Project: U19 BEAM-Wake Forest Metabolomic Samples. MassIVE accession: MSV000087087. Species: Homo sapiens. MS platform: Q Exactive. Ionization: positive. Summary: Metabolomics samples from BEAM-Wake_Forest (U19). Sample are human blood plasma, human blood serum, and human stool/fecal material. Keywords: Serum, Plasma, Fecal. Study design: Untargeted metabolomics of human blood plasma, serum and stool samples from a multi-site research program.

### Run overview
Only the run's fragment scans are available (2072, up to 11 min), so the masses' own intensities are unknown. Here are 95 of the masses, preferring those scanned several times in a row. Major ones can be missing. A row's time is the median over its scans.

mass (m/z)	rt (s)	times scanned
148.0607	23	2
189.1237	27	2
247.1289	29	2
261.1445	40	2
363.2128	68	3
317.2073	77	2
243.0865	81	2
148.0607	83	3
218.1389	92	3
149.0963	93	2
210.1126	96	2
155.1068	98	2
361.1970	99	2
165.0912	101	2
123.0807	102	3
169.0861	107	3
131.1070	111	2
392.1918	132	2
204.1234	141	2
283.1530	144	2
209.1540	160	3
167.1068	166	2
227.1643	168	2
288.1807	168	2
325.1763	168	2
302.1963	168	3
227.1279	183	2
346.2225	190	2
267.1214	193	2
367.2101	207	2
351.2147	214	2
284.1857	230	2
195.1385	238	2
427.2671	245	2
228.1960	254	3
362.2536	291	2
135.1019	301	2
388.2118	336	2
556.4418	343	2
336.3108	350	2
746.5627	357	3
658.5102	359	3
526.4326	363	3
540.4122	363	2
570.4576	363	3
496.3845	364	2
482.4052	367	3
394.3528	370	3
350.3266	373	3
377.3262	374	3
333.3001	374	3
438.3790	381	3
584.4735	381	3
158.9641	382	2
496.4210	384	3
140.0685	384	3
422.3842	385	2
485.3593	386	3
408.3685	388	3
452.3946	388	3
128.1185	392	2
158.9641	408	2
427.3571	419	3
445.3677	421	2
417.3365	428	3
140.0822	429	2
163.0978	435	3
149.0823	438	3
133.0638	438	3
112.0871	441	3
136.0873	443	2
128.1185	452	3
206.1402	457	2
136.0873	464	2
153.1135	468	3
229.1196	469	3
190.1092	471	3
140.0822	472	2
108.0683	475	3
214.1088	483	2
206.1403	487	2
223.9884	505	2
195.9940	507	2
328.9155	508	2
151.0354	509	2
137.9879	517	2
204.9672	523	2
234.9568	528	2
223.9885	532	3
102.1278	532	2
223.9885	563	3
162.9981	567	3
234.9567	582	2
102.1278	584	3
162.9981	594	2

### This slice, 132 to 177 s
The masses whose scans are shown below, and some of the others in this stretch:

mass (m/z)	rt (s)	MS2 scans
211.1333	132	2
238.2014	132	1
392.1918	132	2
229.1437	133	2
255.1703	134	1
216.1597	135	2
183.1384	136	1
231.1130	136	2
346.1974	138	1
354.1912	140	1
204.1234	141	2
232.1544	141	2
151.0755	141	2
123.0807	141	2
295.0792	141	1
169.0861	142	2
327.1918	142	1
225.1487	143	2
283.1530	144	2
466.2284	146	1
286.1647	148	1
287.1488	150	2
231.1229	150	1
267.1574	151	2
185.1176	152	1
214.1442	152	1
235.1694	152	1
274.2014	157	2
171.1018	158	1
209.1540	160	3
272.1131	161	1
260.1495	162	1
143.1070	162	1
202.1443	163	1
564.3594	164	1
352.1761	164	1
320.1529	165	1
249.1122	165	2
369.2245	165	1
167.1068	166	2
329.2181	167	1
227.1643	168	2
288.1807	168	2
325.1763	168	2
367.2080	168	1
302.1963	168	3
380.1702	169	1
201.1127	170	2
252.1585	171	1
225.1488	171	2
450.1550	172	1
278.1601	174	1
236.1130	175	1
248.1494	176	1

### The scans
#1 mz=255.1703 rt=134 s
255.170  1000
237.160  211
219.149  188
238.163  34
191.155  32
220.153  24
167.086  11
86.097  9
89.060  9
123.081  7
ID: Ion C13H23N2O3+, likely [M+H]+ of C13H22N2O3; structure open. Estimated probability 0.71.
Fragment ions:
  m/z 86.097 C5H12N+
  m/z 191.155 C12H19N2+ (loss of CH2O2 + H2O)
  m/z 219.149 C13H19N2O+ (loss of 2 H2O)
  m/z 237.160 C13H21N2O2+ (loss of H2O)
  m/z 255.170 C13H23N2O3+ precursor
Structure candidates for C13H22N2O3 [M+H]+, most likely first:
  O=C(O)CCCCCCCCC(O)c1cnc[nH]1 (in silico) 0.11
  something else 0.89

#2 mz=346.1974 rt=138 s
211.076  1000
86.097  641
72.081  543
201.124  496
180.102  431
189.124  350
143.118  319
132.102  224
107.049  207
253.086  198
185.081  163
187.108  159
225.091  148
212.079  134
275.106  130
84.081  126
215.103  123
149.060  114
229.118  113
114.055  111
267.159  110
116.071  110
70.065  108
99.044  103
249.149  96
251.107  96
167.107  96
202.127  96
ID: Best ion formula, uncertain: C15H28N3O6+. Estimated probability 0.58.
Fragment ions:
  m/z 70.065 C4H8N+
  m/z 72.081 C4H10N+
  m/z 84.081 C5H10N+
  m/z 86.097 C5H12N+
  m/z 99.044 C5H7O2+
  m/z 107.049 C7H7O+
  m/z 114.055 C5H8NO2+
  m/z 116.071 C5H10NO2+
  m/z 132.102 C6H14NO2+
  m/z 143.118 C7H15N2O+
  m/z 149.060 C9H9O2+
  m/z 167.107 C10H15O2+
  m/z 180.102 C10H14NO2+
  m/z 185.081 C9H13O4+
  m/z 187.108 C8H15N2O3+
  m/z 189.124 C8H17N2O3+
  m/z 201.124 C9H17N2O3+
  m/z 215.103 C9H15N2O4+
  m/z 229.118 C10H17N2O4+
Structure candidates for C15H27N3O6 [M+H]+, most likely first:
  Leu-Asp-Val, CC(C)CC(N)C(=O)NC(CC(=O)O)C(=O)NC(C(=O)O)C(C)C 0.14
  Val-Asp-Ile, CCC(C)C(NC(=O)C(CC(=O)O)NC(=O)C(N)C(C)C)C(=O)O 0.08
  Val-Asp-Leu, CC(C)CC(NC(=O)C(CC(=O)O)NC(=O)C(N)C(C)C)C(=O)O 0.04
  Ile-Asp-Val, CCC(C)C(N)C(=O)NC(CC(=O)O)C(=O)NC(C(=O)O)C(C)C 0.04
  something else 0.70

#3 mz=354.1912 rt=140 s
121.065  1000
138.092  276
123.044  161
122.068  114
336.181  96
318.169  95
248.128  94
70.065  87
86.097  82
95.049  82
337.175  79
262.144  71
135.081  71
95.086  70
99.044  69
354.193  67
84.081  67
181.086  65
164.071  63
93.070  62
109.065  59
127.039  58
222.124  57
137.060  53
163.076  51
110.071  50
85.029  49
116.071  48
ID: Ion C18H28NO6+, likely [M+H]+ of C18H27NO6; structure open. Estimated probability 0.91.
Fragment ions:
  m/z 70.065 C4H8N+
  m/z 84.081 C5H10N+
  m/z 85.029 C4H5O2+
  m/z 86.097 C5H12N+
  m/z 93.070 C7H9+
  m/z 95.049 C6H7O+
  m/z 95.086 C7H11+
  m/z 99.044 C5H7O2+
  m/z 109.065 C7H9O+
  m/z 116.071 C5H10NO2+
  m/z 121.065 C8H9O+
  m/z 123.044 C7H7O2+
  m/z 127.039 C6H7O3+
  m/z 135.081 C9H11O+
  m/z 137.060 C8H9O2+
  m/z 138.092 C8H12NO+
  m/z 163.076 C10H11O2+
  m/z 164.071 C9H10NO2+
  m/z 181.086 C10H13O3+
  m/z 248.128 C14H18NO3+
  m/z 262.144 C15H20NO3+ (loss of C3H8O3)
  m/z 318.169 C18H24NO4+ (loss of 2 H2O)
  m/z 336.181 C18H26NO5+ (loss of H2O)
  m/z 354.193 C18H28NO6+ precursor

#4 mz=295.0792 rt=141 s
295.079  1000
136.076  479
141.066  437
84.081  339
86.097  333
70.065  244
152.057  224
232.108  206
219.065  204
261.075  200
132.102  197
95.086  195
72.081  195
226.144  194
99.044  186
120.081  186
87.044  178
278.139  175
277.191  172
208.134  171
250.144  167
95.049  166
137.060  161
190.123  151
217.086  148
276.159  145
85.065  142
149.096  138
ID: By mass alone: 141.066 C6H9N2O2+, 137.060 C8H9O2+, 136.076 C8H10NO+, 132.102 C6H14NO2+, 120.081 C8H10N+, 99.044 C5H7O2+, 95.086 C7H11+, 95.049 C6H7O+, 87.044 C4H7O2+, 86.097 C5H12N+, 85.065 C5H9O+, 84.081 C5H10N+, 72.081 C4H10N+, 70.065 C4H8N+.

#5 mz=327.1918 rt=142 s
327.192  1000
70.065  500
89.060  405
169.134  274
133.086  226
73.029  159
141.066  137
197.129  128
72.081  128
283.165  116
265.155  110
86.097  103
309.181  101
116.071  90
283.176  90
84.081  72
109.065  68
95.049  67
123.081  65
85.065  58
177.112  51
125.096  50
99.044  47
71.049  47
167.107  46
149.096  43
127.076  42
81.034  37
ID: Best ion formula, uncertain: C16H27N2O5+. Estimated probability 0.60.
Fragment ions:
  m/z 70.065 C4H8N+
  m/z 71.049 C4H7O+
  m/z 72.081 C4H10N+
  m/z 73.029 C3H5O2+
  m/z 81.034 C5H5O+
  m/z 84.081 C5H10N+
  m/z 85.065 C5H9O+
  m/z 86.097 C5H12N+
  m/z 89.060 C4H9O2+
  m/z 95.049 C6H7O+
  m/z 99.044 C5H7O2+
  m/z 109.065 C7H9O+
  m/z 116.071 C5H10NO2+
  m/z 123.081 C8H11O+
  m/z 125.096 C8H13O+
  m/z 127.076 C7H11O2+
  m/z 133.086 C6H13O3+
  m/z 141.066 C6H9N2O2+
  m/z 149.096 C10H13O+
  m/z 167.107 C10H15O2+
  m/z 169.134 C9H17N2O+
  m/z 177.112 C8H17O4+
  m/z 197.129 C10H17N2O2+
  m/z 265.155 C14H21N2O3+ (loss of C2H6O2)
  m/z 283.165 C14H23N2O4+ (loss of C2H4O)
  m/z 309.181 C16H25N2O4+ (loss of H2O)
  m/z 327.192 C16H27N2O5+ precursor

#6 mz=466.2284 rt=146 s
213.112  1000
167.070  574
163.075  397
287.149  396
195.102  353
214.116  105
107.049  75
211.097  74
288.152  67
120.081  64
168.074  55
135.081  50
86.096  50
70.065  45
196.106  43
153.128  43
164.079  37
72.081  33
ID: Ion C20H36NO11+, likely [M+NH4]+ of C20H32O11; structure open. Estimated probability 0.99.
Fragment ions:
  m/z 107.049 C7H7O+
  m/z 135.081 C9H11O+
  m/z 153.128 C10H17O+
  m/z 163.075 C10H11O2+
  m/z 167.070 C9H11O3+
  m/z 195.102 C11H15O3+
  m/z 211.097 C11H15O4+
  m/z 213.112 C11H17O4+
  m/z 287.149 C14H23O6+
Structure candidates for C20H32O11 [M+NH4]+, most likely first:
  COc1cc(CCCO)cc(OC)c1OC(CO)COC1OC(CO)C(O)C(O)C1O (in silico) 0.14
  COc1cc(OC(CO)COC2OC(CO)C(O)C(O)C2O)c(OC)cc1CCCO 0.06
  something else 0.80

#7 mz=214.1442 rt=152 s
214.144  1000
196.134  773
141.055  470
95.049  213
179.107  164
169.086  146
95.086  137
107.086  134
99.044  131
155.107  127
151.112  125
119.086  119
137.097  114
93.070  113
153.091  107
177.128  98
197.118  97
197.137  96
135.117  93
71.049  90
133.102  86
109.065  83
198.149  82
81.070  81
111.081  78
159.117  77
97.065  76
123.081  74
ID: The ion is C11H20NO3+. Estimated probability 1.00.
Fragment ions:
  m/z 71.049 C4H7O+
  m/z 81.070 C6H9+
  m/z 93.070 C7H9+
  m/z 95.049 C6H7O+
  m/z 95.086 C7H11+
  m/z 97.065 C6H9O+
  m/z 99.044 C5H7O2+
  m/z 107.086 C8H11+
  m/z 109.065 C7H9O+
  m/z 111.081 C7H11O+
  m/z 119.086 C9H11+
  m/z 123.081 C8H11O+ (loss of C3H9NO2)
  m/z 133.102 C10H13+
  m/z 135.117 C10H15+ (loss of CH5NO3)
  m/z 137.097 C9H13O+ (loss of C2H7NO2)
  m/z 141.055 C7H9O3+ (loss of C4H11N)
  m/z 151.112 C10H15O+ (loss of CH5NO2)
  m/z 153.091 C9H13O2+ (loss of C2H7NO)
  m/z 155.107 C9H15O2+ (loss of C2H5NO)
  m/z 169.086 C9H13O3+ (loss of C2H7N)
  m/z 179.107 C11H15O2+ (loss of H2O + NH3)
  m/z 196.134 C11H18NO2+ (loss of H2O)
  m/z 197.118 C11H17O3+ (loss of NH3)
  m/z 214.144 C11H20NO3+ precursor

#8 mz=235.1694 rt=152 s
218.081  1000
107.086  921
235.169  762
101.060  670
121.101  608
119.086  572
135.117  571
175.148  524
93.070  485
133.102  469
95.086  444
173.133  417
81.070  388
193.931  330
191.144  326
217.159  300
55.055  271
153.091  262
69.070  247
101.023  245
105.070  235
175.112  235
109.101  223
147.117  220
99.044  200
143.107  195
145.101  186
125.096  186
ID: The ion is C15H23O2+. Estimated probability 1.00.
Fragment ions:
  m/z 55.055 C4H7+
  m/z 69.070 C5H9+
  m/z 81.070 C6H9+
  m/z 93.070 C7H9+
  m/z 95.086 C7H11+
  m/z 99.044 C5H7O2+
  m/z 101.060 C5H9O2+
  m/z 105.070 C8H9+
  m/z 107.086 C8H11+
  m/z 109.101 C8H13+
  m/z 119.086 C9H11+
  m/z 121.101 C9H13+
  m/z 125.096 C8H13O+
  m/z 133.102 C10H13+
  m/z 135.117 C10H15+
  m/z 143.107 C8H15O2+ (loss of C7H8)
  m/z 145.101 C11H13+ (loss of C4H10O2)
  m/z 147.117 C11H15+ (loss of C4H8O2)
  m/z 153.091 C9H13O2+ (loss of C6H10)
  m/z 173.133 C13H17+ (loss of C2H6O2)
  m/z 175.112 C12H15O+ (loss of C3H8O)
  m/z 175.148 C13H19+ (loss of C2H4O2)
  m/z 191.144 C13H19O+ (loss of C2H4O)
  m/z 217.159 C15H21O+ (loss of H2O)
  m/z 235.169 C15H23O2+ precursor

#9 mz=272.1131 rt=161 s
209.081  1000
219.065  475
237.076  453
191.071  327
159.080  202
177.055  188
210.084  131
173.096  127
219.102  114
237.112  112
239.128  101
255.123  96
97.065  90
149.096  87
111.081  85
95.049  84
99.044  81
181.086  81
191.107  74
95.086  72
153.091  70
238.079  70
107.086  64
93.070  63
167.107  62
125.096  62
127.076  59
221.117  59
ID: Ion C12H18NO6+, likely [M+NH4]+ of C12H14O6; structure open. Estimated probability 0.96.
Fragment ions:
  m/z 93.070 C7H9+
  m/z 95.049 C6H7O+
  m/z 95.086 C7H11+
  m/z 97.065 C6H9O+
  m/z 99.044 C5H7O2+
  m/z 107.086 C8H11+
  m/z 111.081 C7H11O+
  m/z 125.096 C8H13O+
  m/z 127.076 C7H11O2+
  m/z 149.096 C10H13O+
  m/z 153.091 C9H13O2+
  m/z 159.080 C11H11O+
  m/z 167.107 C10H15O2+
  m/z 177.055 C10H9O3+
  m/z 181.086 C10H13O3+ (loss of C2H5NO3)
  m/z 191.071 C11H11O3+
  m/z 209.081 C11H13O4+ (loss of CH5NO2)
  m/z 219.065 C12H11O4+ (loss of 2 H2O + NH3)
  m/z 237.076 C12H13O5+ (loss of H2O + NH3)

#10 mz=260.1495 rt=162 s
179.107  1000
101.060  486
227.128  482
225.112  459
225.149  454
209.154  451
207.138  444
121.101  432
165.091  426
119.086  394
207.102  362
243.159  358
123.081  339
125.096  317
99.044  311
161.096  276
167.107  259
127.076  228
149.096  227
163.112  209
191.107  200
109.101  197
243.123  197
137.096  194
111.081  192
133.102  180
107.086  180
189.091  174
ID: Best ion formula, uncertain: C12H22NO5+. Estimated probability 0.86.
Fragment ions:
  m/z 99.044 C5H7O2+
  m/z 101.060 C5H9O2+
  m/z 107.086 C8H11+
  m/z 109.101 C8H13+
  m/z 111.081 C7H11O+
  m/z 119.086 C9H11+
  m/z 121.101 C9H13+
  m/z 123.081 C8H11O+
  m/z 125.096 C8H13O+
  m/z 127.076 C7H11O2+
  m/z 133.102 C10H13+
  m/z 137.096 C9H13O+
  m/z 149.096 C10H13O+
  m/z 161.096 C11H13O+
  m/z 163.112 C11H15O+
  m/z 165.091 C10H13O2+
  m/z 167.107 C10H15O2+ (loss of C2H7NO3)
  m/z 179.107 C11H15O2+
  m/z 189.091 C12H13O2+
  m/z 207.102 C12H15O3+ (loss of 2 H2O + NH3)
  m/z 225.112 C12H17O4+ (loss of H2O + NH3)
  m/z 243.123 C12H19O5+ (loss of NH3)

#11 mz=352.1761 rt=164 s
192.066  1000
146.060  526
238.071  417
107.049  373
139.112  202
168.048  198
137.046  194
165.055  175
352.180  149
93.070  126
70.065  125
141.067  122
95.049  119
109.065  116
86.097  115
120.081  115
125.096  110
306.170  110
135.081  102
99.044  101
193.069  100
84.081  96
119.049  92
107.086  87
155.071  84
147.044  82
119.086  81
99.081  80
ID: Ion C18H26NO6+, likely [M+H]+ of C18H25NO6; structure open. Estimated probability 0.92. Class: Carboxylic acids and derivatives.
Fragment ions:
  m/z 70.065 C4H8N+
  m/z 84.081 C5H10N+
  m/z 86.097 C5H12N+
  m/z 93.070 C7H9+
  m/z 95.049 C6H7O+
  m/z 99.044 C5H7O2+
  m/z 99.081 C6H11O+
  m/z 107.049 C7H7O+
  m/z 107.086 C8H11+
  m/z 109.065 C7H9O+
  m/z 119.049 C8H7O+
  m/z 119.086 C9H11+
  m/z 120.081 C8H10N+
  m/z 125.096 C8H13O+
  m/z 135.081 C9H11O+
  m/z 139.112 C9H15O+
  m/z 146.060 C9H8NO+
  m/z 147.044 C9H7O2+
  m/z 155.071 C8H11O3+
  m/z 165.055 C9H9O3+
  m/z 192.066 C10H10NO3+
  m/z 238.071 C11H12NO5+
  m/z 306.170 C17H24NO4+ (loss of CH2O2)
  m/z 352.180 C18H26NO6+ precursor

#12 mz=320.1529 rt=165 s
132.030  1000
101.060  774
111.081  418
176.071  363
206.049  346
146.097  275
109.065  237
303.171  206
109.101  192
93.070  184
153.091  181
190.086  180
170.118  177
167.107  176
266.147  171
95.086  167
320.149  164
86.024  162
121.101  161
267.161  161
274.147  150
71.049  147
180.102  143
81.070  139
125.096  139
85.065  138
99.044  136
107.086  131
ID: Best ion formula, uncertain: C14H26NO5S+. Estimated probability 0.76.
Fragment ions:
  m/z 71.049 C4H7O+
  m/z 81.070 C6H9+
  m/z 85.065 C5H9O+
  m/z 86.024 C3H4NO2+
  m/z 93.070 C7H9+
  m/z 95.086 C7H11+
  m/z 99.044 C5H7O2+
  m/z 101.060 C5H9O2+
  m/z 107.086 C8H11+
  m/z 109.065 C7H9O+
  m/z 109.101 C8H13+
  m/z 111.081 C7H11O+
  m/z 121.101 C9H13+
  m/z 125.096 C8H13O+
  m/z 132.030 C4H6NO4+
  m/z 146.097 C10H12N+
  m/z 153.091 C9H13O2+
  m/z 167.107 C10H15O2+
  m/z 170.118 C9H16NO2+
  m/z 176.071 C10H10NO2+
  m/z 180.102 C10H14NO2+
  m/z 190.086 C11H12NO2+
  m/z 206.049 C7H12NO4S+
  m/z 274.147 C13H24NO3S+ (loss of CH2O2)

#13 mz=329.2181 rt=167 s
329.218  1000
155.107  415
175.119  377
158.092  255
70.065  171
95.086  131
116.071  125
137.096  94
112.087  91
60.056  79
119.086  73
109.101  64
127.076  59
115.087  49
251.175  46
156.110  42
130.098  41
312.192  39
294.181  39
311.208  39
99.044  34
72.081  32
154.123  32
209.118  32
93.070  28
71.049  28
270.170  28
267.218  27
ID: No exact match. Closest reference: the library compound, CCCC=CC(=O)NC(CCCNC(=N)N)C(=O)O ([M+H]+ 271.1765), shifted by +58.0419 (+C3H6O). Ion C15H29N4O4+, neutral C15H28N4O4. Treat the relationship as a lead only.
Fragment ions:
  m/z 70.065 C4H8N+
  m/z 72.081 C4H10N+
  m/z 112.087 C5H10N3+
  m/z 115.087 C5H11N2O+
  m/z 116.071 C5H10NO2+
  m/z 130.098 C5H12N3O+
  m/z 137.096 C9H13O+
  m/z 155.107 C9H15O2+
  m/z 158.092 C6H12N3O2+
  m/z 175.119 C6H15N4O2+
  m/z 251.175 C14H23N2O2+ (loss of CH6N2O2)
  m/z 270.170 C14H24NO4+ (loss of CH5N3)
  m/z 311.208 C15H27N4O3+ (loss of H2O)
  m/z 312.192 C15H26N3O4+ (loss of NH3)
  m/z 329.218 C15H29N4O4+ precursor

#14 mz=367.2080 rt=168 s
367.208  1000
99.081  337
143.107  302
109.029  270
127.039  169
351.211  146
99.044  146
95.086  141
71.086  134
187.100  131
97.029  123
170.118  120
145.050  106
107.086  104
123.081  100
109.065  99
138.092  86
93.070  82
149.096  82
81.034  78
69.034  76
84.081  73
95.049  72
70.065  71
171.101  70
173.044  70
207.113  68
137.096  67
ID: Candidate ion formulas, none certain: C15H31N2O8+ 0.61. The first would be C15H30N2O8 as [M+H]+. If C15H31N2O8+: fragments: 173.044 C7H9O5+, 171.101 C9H15O3+, 170.118 C9H16NO2+, 149.096 C10H13O+, 145.050 C6H9O4+, 143.107 C8H15O2+, 138.092 C8H12NO+, 137.096 C9H13O+, 127.039 C6H7O3+, 123.081 C8H11O+, 109.065 C7H9O+, 109.029 C6H5O2+, 107.086 C8H11+, 99.081 C6H11O+, 99.044 C5H7O2+, 97.029 C5H5O2+, 95.086 C7H11+, 95.049 C6H7O+, 93.070 C7H9+, 84.081 C5H10N+, 81.034 C5H5O+, 71.086 C5H11+, 70.065 C4H8N+, 69.034 C4H5O+.

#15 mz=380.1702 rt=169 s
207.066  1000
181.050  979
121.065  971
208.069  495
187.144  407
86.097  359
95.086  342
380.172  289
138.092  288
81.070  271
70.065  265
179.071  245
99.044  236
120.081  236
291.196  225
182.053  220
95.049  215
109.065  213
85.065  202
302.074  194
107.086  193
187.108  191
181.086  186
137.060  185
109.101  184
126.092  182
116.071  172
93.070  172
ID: Best ion formula, uncertain: C19H26NO7+. Estimated probability 0.69.
Fragment ions:
  m/z 81.070 C6H9+
  m/z 85.065 C5H9O+
  m/z 93.070 C7H9+
  m/z 95.049 C6H7O+
  m/z 95.086 C7H11+
  m/z 99.044 C5H7O2+
  m/z 107.086 C8H11+
  m/z 109.065 C7H9O+
  m/z 109.101 C8H13+
  m/z 121.065 C8H9O+
  m/z 137.060 C8H9O2+
  m/z 179.071 C10H11O3+
  m/z 181.050 C9H9O4+
  m/z 181.086 C10H13O3+
  m/z 207.066 C11H11O4+
  m/z 380.172 C19H26NO7+ precursor

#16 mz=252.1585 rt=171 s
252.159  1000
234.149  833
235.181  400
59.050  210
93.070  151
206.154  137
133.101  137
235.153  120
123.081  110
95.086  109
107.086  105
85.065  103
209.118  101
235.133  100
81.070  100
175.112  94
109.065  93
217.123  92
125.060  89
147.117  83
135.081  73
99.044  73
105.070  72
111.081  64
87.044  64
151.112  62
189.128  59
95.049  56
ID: Best ion formula, uncertain: C14H22NO3+. Estimated probability 0.79.
Fragment ions:
  m/z 59.050 C3H7O+
  m/z 81.070 C6H9+
  m/z 85.065 C5H9O+
  m/z 87.044 C4H7O2+
  m/z 93.070 C7H9+
  m/z 95.049 C6H7O+
  m/z 95.086 C7H11+
  m/z 99.044 C5H7O2+
  m/z 105.070 C8H9+
  m/z 107.086 C8H11+
  m/z 109.065 C7H9O+
  m/z 111.081 C7H11O+
  m/z 123.081 C8H11O+
  m/z 125.060 C7H9O2+
  m/z 133.101 C10H13+
  m/z 135.081 C9H11O+
  m/z 147.117 C11H15+
  m/z 151.112 C10H15O+
  m/z 175.112 C12H15O+ (loss of C2H7NO2)
  m/z 189.128 C13H17O+ (loss of CH5NO2)
  m/z 206.154 C13H20NO+ (loss of CH2O2)
  m/z 209.118 C12H17O3+ (loss of C2H5N)
  m/z 217.123 C14H17O2+ (loss of H2O + NH3)
  m/z 234.149 C14H20NO2+ (loss of H2O)
  m/z 235.133 C14H19O3+ (loss of NH3)
  m/z 252.159 C14H22NO3+ precursor

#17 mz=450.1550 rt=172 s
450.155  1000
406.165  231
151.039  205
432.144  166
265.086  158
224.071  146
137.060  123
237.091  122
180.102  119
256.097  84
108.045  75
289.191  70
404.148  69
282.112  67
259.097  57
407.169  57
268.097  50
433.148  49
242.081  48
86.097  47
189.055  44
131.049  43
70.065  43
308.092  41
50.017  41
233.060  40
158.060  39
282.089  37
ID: Ion C25H24NO7+, likely [M+H]+ of C25H23NO7; structure open. Estimated probability 0.92.
Fragment ions:
  m/z 70.065 C4H8N+
  m/z 86.097 C5H12N+
  m/z 108.045 C6H6NO+
  m/z 131.049 C9H7O+
  m/z 137.060 C8H9O2+
  m/z 151.039 C8H7O3+
  m/z 158.060 C10H8NO+
  m/z 180.102 C10H14NO2+
  m/z 189.055 C11H9O3+
  m/z 224.071 C14H10NO2+
  m/z 233.060 C16H9O2+
  m/z 237.091 C16H13O2+
  m/z 242.081 C14H12NO3+
  m/z 256.097 C15H14NO3+
  m/z 259.097 C15H15O4+
  m/z 265.086 C17H13O3+
  m/z 268.097 C16H14NO3+
  m/z 282.089 C17H14O4+•
  m/z 282.112 C17H16NO3+
  m/z 308.092 C18H14NO4+
  m/z 404.148 C24H22NO5+ (loss of CH2O2)
  m/z 406.165 C24H24NO5+ (loss of CO2)
  m/z 432.144 C25H22NO6+ (loss of H2O)
  m/z 450.155 C25H24NO7+ precursor

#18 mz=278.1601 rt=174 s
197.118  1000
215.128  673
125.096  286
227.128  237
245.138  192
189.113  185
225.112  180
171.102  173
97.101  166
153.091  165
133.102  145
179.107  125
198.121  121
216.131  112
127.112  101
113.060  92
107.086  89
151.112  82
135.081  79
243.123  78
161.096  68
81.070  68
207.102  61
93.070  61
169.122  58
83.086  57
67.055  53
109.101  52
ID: The ion is C12H24NO6+. Estimated probability 0.97.
Fragment ions:
  m/z 67.055 C5H7+
  m/z 81.070 C6H9+
  m/z 83.086 C6H11+
  m/z 93.070 C7H9+
  m/z 97.101 C7H13+
  m/z 107.086 C8H11+
  m/z 109.101 C8H13+
  m/z 113.060 C6H9O2+
  m/z 125.096 C8H13O+
  m/z 127.112 C8H15O+
  m/z 133.102 C10H13+
  m/z 135.081 C9H11O+
  m/z 151.112 C10H15O+
  m/z 153.091 C9H13O2+
  m/z 161.096 C11H13O+
  m/z 169.122 C10H17O2+
  m/z 171.102 C9H15O3+
  m/z 179.107 C11H15O2+
  m/z 189.113 C9H17O4+ (loss of C3H7NO2)
  m/z 197.118 C11H17O3+
  m/z 207.102 C12H15O3+
  m/z 215.128 C11H19O4+ (loss of CH5NO2)
  m/z 225.112 C12H17O4+ (loss of 2 H2O + NH3)
  m/z 243.123 C12H19O5+ (loss of H2O + NH3)

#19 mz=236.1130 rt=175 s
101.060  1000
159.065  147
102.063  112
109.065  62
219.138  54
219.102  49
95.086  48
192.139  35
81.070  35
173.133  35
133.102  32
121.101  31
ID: Ion C9H18NO6+, likely [M+NH4]+ of C9H14O6; structure open. Estimated probability 0.99.
Fragment ions:
  m/z 95.086 C7H11+
  m/z 101.060 C5H9O2+
  m/z 109.065 C7H9O+
  m/z 159.065 C7H11O4+ (loss of C2H7NO2)
Structure candidates for C9H14O6 [M+NH4]+, most likely first:
  1,1-diacetyloxypropan-2-yl acetate, CC(=O)OC(C)C(OC(C)=O)OC(C)=O 0.13
  triacetin, CC(=O)OCC(COC(C)=O)OC(C)=O 0.04
  1-acetyloxypropan-2-yl 2-acetyloxyacetate, CC(=O)OCC(=O)OC(C)COC(C)=O 0.03
  something else 0.80

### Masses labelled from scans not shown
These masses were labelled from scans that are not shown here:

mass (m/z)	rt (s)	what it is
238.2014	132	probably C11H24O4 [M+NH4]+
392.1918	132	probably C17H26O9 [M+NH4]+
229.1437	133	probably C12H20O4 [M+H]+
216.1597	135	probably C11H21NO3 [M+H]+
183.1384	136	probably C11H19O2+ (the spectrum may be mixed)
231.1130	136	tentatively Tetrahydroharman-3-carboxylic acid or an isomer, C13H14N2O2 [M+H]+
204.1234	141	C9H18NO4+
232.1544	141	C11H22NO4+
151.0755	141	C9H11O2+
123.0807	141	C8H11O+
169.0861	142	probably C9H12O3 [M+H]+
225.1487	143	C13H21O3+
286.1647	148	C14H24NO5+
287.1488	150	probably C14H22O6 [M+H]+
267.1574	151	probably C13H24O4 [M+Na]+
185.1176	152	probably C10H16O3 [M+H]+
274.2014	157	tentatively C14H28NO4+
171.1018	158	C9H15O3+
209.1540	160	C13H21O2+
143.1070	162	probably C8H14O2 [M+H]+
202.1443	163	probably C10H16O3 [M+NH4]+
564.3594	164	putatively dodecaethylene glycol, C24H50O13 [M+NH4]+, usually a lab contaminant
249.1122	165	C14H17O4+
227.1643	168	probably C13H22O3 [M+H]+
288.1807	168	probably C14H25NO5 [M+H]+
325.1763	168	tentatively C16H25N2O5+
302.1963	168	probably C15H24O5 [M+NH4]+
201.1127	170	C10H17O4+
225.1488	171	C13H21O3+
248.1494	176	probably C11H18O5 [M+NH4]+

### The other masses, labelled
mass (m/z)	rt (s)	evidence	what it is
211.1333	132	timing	probably [M+H-H2O]+ of the molecule that gives 229.1437 (C12H20O4)
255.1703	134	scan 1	probably C13H22N2O3 [M+H]+
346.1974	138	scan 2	tentatively C15H28N3O6+
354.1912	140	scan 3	probably C18H27NO6 [M+H]+
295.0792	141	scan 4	no label
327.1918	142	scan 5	tentatively C16H27N2O5+
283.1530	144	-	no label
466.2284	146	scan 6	probably C20H32O11 [M+NH4]+
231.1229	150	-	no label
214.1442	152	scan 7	C11H20NO3+
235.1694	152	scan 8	C15H23O2+
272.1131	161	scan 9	probably C12H14O6 [M+NH4]+
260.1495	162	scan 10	tentatively C12H22NO5+
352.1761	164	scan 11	probably C18H25NO6 [M+H]+
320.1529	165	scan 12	tentatively C14H26NO5S+
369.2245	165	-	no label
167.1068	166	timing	probably [M+H-H2O]+ of the molecule that gives 202.1443 (C10H16O3)
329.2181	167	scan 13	probably C15H28N4O4 [M+H]+
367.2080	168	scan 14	no label
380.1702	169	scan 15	tentatively C19H26NO7+
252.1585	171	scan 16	tentatively C14H22NO3+
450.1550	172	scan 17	probably C25H23NO7 [M+H]+
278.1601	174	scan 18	C12H24NO6+
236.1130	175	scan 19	probably C9H14O6 [M+NH4]+

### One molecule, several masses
- At 133 s, 2 masses probably come from one molecule, C12H20O4: 229.1437 [M+H]+ and 211.1333 [M+H-H2O]+.
- At 163 s, 2 masses probably come from one molecule, C10H16O3: 202.1443 [M+NH4]+ and 167.1068 [M+H-H2O]+.